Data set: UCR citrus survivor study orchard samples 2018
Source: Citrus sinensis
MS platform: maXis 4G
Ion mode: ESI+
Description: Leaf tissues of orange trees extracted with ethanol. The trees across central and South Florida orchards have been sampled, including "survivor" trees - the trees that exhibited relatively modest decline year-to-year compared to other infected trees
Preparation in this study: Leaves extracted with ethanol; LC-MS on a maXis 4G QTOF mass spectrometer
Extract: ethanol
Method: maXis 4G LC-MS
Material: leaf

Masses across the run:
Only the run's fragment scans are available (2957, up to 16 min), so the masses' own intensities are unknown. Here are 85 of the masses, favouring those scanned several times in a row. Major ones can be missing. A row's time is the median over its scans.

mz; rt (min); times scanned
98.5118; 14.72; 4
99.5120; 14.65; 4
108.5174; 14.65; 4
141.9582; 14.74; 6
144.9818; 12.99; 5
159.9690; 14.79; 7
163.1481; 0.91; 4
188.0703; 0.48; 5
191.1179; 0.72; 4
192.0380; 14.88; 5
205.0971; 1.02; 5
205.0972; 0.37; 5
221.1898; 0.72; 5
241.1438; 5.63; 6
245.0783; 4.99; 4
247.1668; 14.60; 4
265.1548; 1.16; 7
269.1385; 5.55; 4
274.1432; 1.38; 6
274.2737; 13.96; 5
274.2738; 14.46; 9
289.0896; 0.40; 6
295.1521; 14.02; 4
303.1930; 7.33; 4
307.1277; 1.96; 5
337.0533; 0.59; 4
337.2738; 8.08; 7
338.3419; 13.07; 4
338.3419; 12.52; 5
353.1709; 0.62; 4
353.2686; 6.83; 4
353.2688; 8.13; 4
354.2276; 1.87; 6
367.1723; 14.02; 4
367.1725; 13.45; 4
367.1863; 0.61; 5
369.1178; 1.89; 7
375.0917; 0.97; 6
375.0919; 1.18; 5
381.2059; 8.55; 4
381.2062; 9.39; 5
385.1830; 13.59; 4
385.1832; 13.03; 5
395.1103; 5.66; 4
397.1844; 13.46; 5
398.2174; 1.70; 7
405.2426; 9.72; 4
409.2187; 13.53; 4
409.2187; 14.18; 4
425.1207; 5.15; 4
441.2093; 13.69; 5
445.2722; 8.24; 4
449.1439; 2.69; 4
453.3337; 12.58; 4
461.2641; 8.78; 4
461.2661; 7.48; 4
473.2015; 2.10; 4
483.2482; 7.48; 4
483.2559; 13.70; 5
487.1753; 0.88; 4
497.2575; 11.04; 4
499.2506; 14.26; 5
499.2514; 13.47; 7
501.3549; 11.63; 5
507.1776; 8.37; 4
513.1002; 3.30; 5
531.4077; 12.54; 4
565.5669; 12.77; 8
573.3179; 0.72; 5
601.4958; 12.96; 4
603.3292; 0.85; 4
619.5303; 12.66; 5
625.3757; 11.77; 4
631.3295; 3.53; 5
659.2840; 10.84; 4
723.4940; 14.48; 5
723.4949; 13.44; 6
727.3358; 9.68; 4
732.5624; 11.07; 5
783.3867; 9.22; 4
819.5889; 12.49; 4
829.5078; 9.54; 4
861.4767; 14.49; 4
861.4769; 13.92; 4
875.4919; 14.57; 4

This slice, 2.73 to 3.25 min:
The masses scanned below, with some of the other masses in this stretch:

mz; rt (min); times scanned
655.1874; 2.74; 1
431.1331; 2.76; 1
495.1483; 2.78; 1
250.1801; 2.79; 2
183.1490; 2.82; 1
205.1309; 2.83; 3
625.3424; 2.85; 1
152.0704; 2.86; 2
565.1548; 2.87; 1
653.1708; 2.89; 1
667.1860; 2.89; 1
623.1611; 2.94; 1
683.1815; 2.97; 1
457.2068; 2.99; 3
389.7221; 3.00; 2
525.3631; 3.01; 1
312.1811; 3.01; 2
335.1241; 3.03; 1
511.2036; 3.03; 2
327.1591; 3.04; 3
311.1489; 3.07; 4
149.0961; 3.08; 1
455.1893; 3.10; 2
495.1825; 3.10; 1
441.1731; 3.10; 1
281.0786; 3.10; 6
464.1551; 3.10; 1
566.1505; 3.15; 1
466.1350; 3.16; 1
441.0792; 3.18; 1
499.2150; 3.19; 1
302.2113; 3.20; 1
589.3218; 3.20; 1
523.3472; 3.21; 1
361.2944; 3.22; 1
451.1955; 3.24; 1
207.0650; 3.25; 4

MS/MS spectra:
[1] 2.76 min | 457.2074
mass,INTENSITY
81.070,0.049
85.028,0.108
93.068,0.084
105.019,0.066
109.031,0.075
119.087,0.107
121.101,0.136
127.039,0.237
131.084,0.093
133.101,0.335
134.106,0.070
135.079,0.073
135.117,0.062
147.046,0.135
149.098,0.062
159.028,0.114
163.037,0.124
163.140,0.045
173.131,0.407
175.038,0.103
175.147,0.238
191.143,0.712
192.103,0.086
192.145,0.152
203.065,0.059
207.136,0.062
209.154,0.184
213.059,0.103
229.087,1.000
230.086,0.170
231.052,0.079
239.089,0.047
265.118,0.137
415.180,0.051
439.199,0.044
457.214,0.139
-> Ion formula C22H33O10+; adduct and structure open. A better scan would help confirm this.

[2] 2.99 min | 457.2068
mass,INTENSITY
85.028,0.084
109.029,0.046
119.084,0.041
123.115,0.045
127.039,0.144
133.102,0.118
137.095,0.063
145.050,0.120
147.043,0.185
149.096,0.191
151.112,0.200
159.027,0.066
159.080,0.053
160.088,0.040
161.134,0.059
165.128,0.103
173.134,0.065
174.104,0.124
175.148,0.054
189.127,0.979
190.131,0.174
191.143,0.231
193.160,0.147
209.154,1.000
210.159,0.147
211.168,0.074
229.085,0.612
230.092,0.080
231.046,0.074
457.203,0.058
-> Ion C22H33O10+, likely [M+H]+ of C22H32O10; structure open. Confidence 0.95.
Structure candidates for C22H32O10 [M+H]+, most likely first: 0.19 CC1=CC(=O)CC(C)(C)C1C=CC(C)OC1OC(COC(=O)CC(=O)O)C(O)C(O)C1O (in silico); 0.81 other
Peaks: m/z 457.203 C22H33O10+ (precursor); m/z 229.085 C14H13O3+; m/z 211.168 C13H23O2+; m/z 191.143 C13H19O+; m/z 189.127 C13H17O+; m/z 175.148 C13H19+; m/z 174.104 C12H14O+•; m/z 159.080 C11H11O+; m/z 151.112 C10H15O+; m/z 149.096 C10H13O+; m/z 147.043 C9H7O2+; m/z 145.050 C6H9O4+; m/z 137.095 C9H13O+; m/z 127.039 C6H7O3+; m/z 109.029 C6H5O2+; m/z 85.028 C4H5O2+

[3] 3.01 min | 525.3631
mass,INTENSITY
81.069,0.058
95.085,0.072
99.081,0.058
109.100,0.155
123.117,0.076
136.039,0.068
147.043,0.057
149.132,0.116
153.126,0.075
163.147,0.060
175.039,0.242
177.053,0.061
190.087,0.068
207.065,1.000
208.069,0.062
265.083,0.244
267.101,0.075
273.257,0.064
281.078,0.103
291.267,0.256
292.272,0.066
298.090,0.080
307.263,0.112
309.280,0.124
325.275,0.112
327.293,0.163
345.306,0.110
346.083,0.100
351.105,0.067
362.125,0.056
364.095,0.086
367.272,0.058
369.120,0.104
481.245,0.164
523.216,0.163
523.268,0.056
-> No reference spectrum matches. No formula scored well. Fragments with one fitting formula: 163.147 C12H19+, 149.132 C11H17+, 99.081 C6H11O+, 95.085 C7H11+, 81.069 C6H9+.

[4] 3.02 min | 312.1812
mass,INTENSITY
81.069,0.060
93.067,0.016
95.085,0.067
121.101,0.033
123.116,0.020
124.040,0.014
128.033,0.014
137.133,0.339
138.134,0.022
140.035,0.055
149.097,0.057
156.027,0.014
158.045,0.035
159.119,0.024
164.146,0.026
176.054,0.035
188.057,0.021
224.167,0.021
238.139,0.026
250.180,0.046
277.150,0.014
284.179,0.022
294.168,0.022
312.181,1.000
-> Ion formula C16H26NO5+; adduct and structure open. A better scan would help confirm this. Confidence 0.91.
Structure candidates for C16H25NO5 [M+H]+, most likely first: 0.15 CC(=O)OC(CC(=O)NCC=C(C)CCC=C(C)C)C(=O)O; 0.06 CC(=O)OC(CC(=O)O)C(=O)NCC=C(C)CCC=C(C)C; 0.03 CC(=O)OC(=O)CC(O)C(=O)NCC=C(C)CCC=C(C)C; 0.76 other
Peaks: m/z 312.181 C16H26NO5+ (precursor); m/z 294.168 C16H24NO4+; m/z 250.180 C15H24NO2+; m/z 176.054 C6H10NO5+; m/z 158.045 C6H8NO4+; m/z 137.133 C10H17+; m/z 123.116 C9H15+; m/z 121.101 C9H13+; m/z 95.085 C7H11+

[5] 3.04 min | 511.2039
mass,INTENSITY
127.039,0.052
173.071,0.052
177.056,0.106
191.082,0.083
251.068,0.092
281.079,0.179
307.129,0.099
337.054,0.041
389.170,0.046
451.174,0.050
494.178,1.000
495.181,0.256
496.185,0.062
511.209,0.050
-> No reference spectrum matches. Candidate ion formulas, none certain: C25H30F3N2O6+, score 0.45; C23H35N4O5S2+, score 0.24. Fragments with one fitting formula: 127.039 C6H7O3+.

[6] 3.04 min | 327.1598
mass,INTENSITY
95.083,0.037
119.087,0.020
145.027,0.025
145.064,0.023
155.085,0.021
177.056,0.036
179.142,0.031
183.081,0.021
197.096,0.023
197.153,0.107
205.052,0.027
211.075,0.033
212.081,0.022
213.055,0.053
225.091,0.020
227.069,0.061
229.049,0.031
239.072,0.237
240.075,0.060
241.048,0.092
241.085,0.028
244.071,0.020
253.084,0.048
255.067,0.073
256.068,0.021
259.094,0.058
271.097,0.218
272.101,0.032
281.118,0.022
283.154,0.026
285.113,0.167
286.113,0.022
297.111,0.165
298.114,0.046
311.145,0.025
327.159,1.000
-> Ion C20H23O4+, likely [M+H]+ of C20H22O4; structure open.

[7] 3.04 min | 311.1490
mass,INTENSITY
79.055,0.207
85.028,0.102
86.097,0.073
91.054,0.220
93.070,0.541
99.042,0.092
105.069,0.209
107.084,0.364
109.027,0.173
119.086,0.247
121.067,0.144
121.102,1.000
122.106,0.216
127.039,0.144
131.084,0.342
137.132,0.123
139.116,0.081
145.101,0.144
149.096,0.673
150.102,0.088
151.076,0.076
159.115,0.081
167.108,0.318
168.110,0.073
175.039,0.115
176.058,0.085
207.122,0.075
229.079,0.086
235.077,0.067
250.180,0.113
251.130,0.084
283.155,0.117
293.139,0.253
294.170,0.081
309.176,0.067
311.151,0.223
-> Ion formula C16H23O6+; adduct and structure open. A better scan would help confirm this. Confidence 0.97.
Peaks: m/z 311.151 C16H23O6+ (precursor); m/z 207.122 C9H19O5+; m/z 149.096 C10H13O+; m/z 145.101 C11H13+; m/z 137.132 C10H17+; m/z 127.039 C6H7O3+; m/z 121.102 C9H13+; m/z 119.086 C9H11+; m/z 109.027 C6H5O2+; m/z 107.084 C8H11+; m/z 105.069 C8H9+; m/z 93.070 C7H9+; m/z 91.054 C7H7+; m/z 85.028 C4H5O2+; m/z 79.055 C6H7+

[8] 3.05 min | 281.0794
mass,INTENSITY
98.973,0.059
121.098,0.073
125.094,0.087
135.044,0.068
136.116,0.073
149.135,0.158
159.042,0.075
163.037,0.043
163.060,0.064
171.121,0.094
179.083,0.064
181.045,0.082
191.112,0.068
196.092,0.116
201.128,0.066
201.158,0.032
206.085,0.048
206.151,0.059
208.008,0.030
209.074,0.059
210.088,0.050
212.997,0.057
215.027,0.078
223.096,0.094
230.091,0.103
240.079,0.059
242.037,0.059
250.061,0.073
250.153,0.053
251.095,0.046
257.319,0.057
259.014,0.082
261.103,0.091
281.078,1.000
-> Tentative composition C15H14NaO4+. A better scan would help confirm this.

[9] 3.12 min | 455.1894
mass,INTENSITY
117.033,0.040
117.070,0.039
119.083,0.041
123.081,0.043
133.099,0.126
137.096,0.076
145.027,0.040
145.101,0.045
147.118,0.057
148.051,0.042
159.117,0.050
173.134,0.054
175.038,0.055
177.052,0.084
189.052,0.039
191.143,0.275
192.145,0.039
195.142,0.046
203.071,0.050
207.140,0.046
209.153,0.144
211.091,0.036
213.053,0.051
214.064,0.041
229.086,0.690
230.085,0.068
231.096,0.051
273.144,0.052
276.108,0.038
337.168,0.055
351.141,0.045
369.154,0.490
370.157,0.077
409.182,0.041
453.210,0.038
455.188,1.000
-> Ion C20H32NaO10+, likely [M+Na]+ of C20H32O10; structure open. A better scan would help confirm this. Confidence 0.70.
Peaks: m/z 455.188 C20H32NaO10+ (precursor); m/z 409.182 C19H30NaO8+; m/z 369.154 C18H25O8+; m/z 229.086 C14H13O3+; m/z 213.053 C13H9O3+; m/z 209.153 C13H21O2+; m/z 191.143 C13H19O+; m/z 189.052 C9H10NaO3+; m/z 177.052 C8H10NaO3+; m/z 175.038 C10H7O3+; m/z 159.117 C12H15+; m/z 145.101 C11H13+; m/z 145.027 C9H5O2+; m/z 137.096 C9H13O+; m/z 117.070 C9H9+; m/z 117.033 C8H5O+

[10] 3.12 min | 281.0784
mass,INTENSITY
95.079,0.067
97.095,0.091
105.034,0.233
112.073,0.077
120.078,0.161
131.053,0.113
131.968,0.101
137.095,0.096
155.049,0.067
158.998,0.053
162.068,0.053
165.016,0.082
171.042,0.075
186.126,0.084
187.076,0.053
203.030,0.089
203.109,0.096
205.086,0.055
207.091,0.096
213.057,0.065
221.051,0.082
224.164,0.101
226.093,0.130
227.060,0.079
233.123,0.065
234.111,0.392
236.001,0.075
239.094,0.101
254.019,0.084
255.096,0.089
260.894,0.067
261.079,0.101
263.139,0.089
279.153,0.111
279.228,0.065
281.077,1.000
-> Tentative composition C15H14NaO4+. A better scan would help confirm this.

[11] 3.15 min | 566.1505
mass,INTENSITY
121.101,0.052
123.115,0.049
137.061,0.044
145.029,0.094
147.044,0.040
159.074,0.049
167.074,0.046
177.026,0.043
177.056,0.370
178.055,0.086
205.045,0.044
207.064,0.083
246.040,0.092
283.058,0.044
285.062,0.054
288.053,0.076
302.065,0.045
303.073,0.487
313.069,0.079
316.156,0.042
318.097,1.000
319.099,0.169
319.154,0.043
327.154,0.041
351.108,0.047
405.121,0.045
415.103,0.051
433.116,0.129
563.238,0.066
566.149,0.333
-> Ion formula C25H28NO14+; adduct and structure open. Confidence 0.94.
Peaks: m/z 566.149 C25H28NO14+ (precursor); m/z 433.116 C24H19NO7+•; m/z 351.108 C17H19O8+; m/z 319.154 C18H23O5+; m/z 318.097 C16H16NO6+; m/z 313.069 C17H13O6+; m/z 303.073 C15H13NO6+•; m/z 302.065 C15H12NO6+; m/z 283.058 C16H11O5+; m/z 246.040 C12H8NO5+; m/z 207.064 C11H11O4+; m/z 147.044 C9H7O2+; m/z 121.101 C9H13+

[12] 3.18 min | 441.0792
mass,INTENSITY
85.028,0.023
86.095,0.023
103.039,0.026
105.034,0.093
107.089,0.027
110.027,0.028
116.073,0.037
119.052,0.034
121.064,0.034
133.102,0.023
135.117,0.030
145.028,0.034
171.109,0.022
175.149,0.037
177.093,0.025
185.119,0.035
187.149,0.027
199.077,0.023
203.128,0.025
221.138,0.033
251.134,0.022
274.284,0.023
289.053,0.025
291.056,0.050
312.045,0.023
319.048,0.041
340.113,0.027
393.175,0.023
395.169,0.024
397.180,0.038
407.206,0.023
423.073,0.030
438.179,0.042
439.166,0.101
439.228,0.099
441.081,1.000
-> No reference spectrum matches. No formula scored well. Fragments with one fitting formula: 103.039 C4H7O3+, 85.028 C4H5O2+.

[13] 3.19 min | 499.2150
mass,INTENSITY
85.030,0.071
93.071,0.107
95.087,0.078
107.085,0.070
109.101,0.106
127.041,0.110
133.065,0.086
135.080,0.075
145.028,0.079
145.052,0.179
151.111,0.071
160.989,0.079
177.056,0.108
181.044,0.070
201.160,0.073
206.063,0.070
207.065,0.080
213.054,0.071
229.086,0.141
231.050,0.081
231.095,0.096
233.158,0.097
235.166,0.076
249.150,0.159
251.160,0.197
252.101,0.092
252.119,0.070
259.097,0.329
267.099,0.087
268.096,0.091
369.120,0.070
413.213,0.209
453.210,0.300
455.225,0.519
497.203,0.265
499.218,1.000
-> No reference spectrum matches. No formula scored well. Mass differences fit CO2 to 455.225, C3H2O3 to 413.213. Fragments with one fitting formula: 151.111 C10H15O+, 135.080 C9H11O+, 109.101 C8H13+, 107.085 C8H11+.

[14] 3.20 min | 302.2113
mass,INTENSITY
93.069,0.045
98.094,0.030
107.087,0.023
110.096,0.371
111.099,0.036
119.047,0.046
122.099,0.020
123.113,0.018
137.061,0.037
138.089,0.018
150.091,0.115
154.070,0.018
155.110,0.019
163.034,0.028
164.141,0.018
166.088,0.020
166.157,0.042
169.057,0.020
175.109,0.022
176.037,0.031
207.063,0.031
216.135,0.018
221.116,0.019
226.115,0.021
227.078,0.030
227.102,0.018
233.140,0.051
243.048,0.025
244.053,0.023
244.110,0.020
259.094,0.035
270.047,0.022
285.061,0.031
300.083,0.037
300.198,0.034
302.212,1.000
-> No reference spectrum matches. Candidate ion formulas, none certain: C19H28NO2+, score 0.44. Fragments with one fitting formula: 110.096 C7H12N+, 93.069 C7H9+.

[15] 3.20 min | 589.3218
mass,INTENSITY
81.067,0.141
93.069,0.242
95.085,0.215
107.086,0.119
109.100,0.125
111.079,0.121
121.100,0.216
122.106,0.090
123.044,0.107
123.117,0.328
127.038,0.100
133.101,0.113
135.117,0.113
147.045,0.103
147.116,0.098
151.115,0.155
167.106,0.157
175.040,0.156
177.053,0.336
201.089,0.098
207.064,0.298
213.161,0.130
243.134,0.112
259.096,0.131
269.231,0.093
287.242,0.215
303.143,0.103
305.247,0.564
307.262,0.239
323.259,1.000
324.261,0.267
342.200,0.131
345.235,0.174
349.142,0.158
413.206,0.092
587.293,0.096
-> Ion C29H49O12+, likely [M+H]+ of C29H48O12; structure open. Confidence 0.77.
Peaks: m/z 323.259 C20H35O3+; m/z 307.262 C20H35O2+; m/z 305.247 C20H33O2+; m/z 303.143 C14H23O7+; m/z 259.096 C15H15O4+; m/z 207.064 C11H11O4+; m/z 201.089 C13H13O2+; m/z 167.106 C10H15O2+; m/z 147.116 C11H15+; m/z 135.117 C10H15+; m/z 133.101 C10H13+; m/z 127.038 C6H7O3+; m/z 123.117 C9H15+; m/z 123.044 C7H7O2+; m/z 111.079 C7H11O+; m/z 109.100 C8H13+; m/z 107.086 C8H11+; m/z 95.085 C7H11+; m/z 93.069 C7H9+

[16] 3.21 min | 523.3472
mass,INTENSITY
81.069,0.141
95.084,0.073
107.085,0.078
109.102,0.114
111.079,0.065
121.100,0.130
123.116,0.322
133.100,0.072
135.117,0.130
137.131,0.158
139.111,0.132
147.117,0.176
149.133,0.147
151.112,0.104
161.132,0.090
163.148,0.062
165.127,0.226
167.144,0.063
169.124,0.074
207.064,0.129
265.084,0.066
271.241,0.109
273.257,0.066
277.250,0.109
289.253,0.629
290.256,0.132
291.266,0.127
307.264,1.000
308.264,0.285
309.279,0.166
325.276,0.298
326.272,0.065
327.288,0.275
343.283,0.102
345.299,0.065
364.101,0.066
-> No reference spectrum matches. No formula scored well. Mass differences fit C6H12O6 to 343.283. Fragments with one fitting formula: 165.127 C11H17O+, 163.148 C12H19+, 161.132 C12H17+, 149.133 C11H17+, 147.117 C11H15+, 139.111 C9H15O+, 135.117 C10H15+, 133.100 C10H13+, 123.116 C9H15+, 121.100 C9H13+, 107.085 C8H11+, 81.069 C6H9+.

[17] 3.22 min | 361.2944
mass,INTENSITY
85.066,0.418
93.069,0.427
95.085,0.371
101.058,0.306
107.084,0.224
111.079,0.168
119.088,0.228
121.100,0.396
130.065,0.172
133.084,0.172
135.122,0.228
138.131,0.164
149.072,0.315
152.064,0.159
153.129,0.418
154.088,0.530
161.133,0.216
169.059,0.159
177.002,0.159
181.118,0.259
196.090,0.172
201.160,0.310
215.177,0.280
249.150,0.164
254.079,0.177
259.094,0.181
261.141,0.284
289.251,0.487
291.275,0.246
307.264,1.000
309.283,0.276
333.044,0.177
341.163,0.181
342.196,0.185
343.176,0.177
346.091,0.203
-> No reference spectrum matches. No formula scored well. Fragments with one fitting formula: 130.065 C9H8N+, 95.085 C7H11+, 93.069 C7H9+. Commonly read as 130.065 (indole methylene), though other structures fit.

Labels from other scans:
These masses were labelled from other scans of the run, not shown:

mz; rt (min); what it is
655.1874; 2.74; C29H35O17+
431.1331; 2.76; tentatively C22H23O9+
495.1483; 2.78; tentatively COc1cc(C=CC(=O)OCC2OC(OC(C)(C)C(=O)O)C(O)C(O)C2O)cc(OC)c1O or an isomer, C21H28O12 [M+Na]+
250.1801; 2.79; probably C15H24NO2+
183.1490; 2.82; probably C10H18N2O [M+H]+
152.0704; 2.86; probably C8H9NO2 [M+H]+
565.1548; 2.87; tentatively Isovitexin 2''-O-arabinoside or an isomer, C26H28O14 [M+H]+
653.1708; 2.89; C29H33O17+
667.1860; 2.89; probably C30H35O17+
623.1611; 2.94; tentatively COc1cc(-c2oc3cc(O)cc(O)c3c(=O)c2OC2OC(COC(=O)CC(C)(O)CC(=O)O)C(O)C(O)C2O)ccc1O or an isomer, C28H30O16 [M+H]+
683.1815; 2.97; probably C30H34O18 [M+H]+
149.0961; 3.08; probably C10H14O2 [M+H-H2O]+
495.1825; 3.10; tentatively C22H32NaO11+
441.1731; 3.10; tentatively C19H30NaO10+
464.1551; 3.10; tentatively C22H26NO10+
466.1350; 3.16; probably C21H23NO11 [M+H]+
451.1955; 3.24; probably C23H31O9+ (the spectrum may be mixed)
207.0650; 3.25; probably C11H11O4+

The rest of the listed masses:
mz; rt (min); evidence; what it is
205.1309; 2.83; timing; probably [M+Na]+ of the molecule that gives 183.1490 (C10H18N2O)
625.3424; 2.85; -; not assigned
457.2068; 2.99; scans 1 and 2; probably C22H32O10 [M+H]+
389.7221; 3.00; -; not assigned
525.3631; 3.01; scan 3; not assigned
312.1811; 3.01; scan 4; probably C16H26NO5+
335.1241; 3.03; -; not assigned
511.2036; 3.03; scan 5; not assigned
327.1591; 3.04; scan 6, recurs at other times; probably C20H22O4 [M+H]+ (perhaps background, or a peak's tail)
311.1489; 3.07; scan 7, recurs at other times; probably C16H23O6+ (perhaps background, or a peak's tail)
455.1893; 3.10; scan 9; probably C20H32O10 [M+Na]+
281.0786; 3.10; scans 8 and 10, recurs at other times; tentatively C15H14NaO4+ (perhaps background, or a peak's tail)
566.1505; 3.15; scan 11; C25H28NO14+
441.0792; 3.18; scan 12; not assigned
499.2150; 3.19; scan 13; not assigned
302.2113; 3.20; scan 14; not assigned
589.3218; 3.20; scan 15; probably C29H48O12 [M+H]+
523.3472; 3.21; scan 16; not assigned
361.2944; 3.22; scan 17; not assigned

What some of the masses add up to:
- At 2.82 min, 2 masses probably come from one molecule, C10H18N2O: 183.1490 [M+H]+ and 205.1309 [M+Na]+.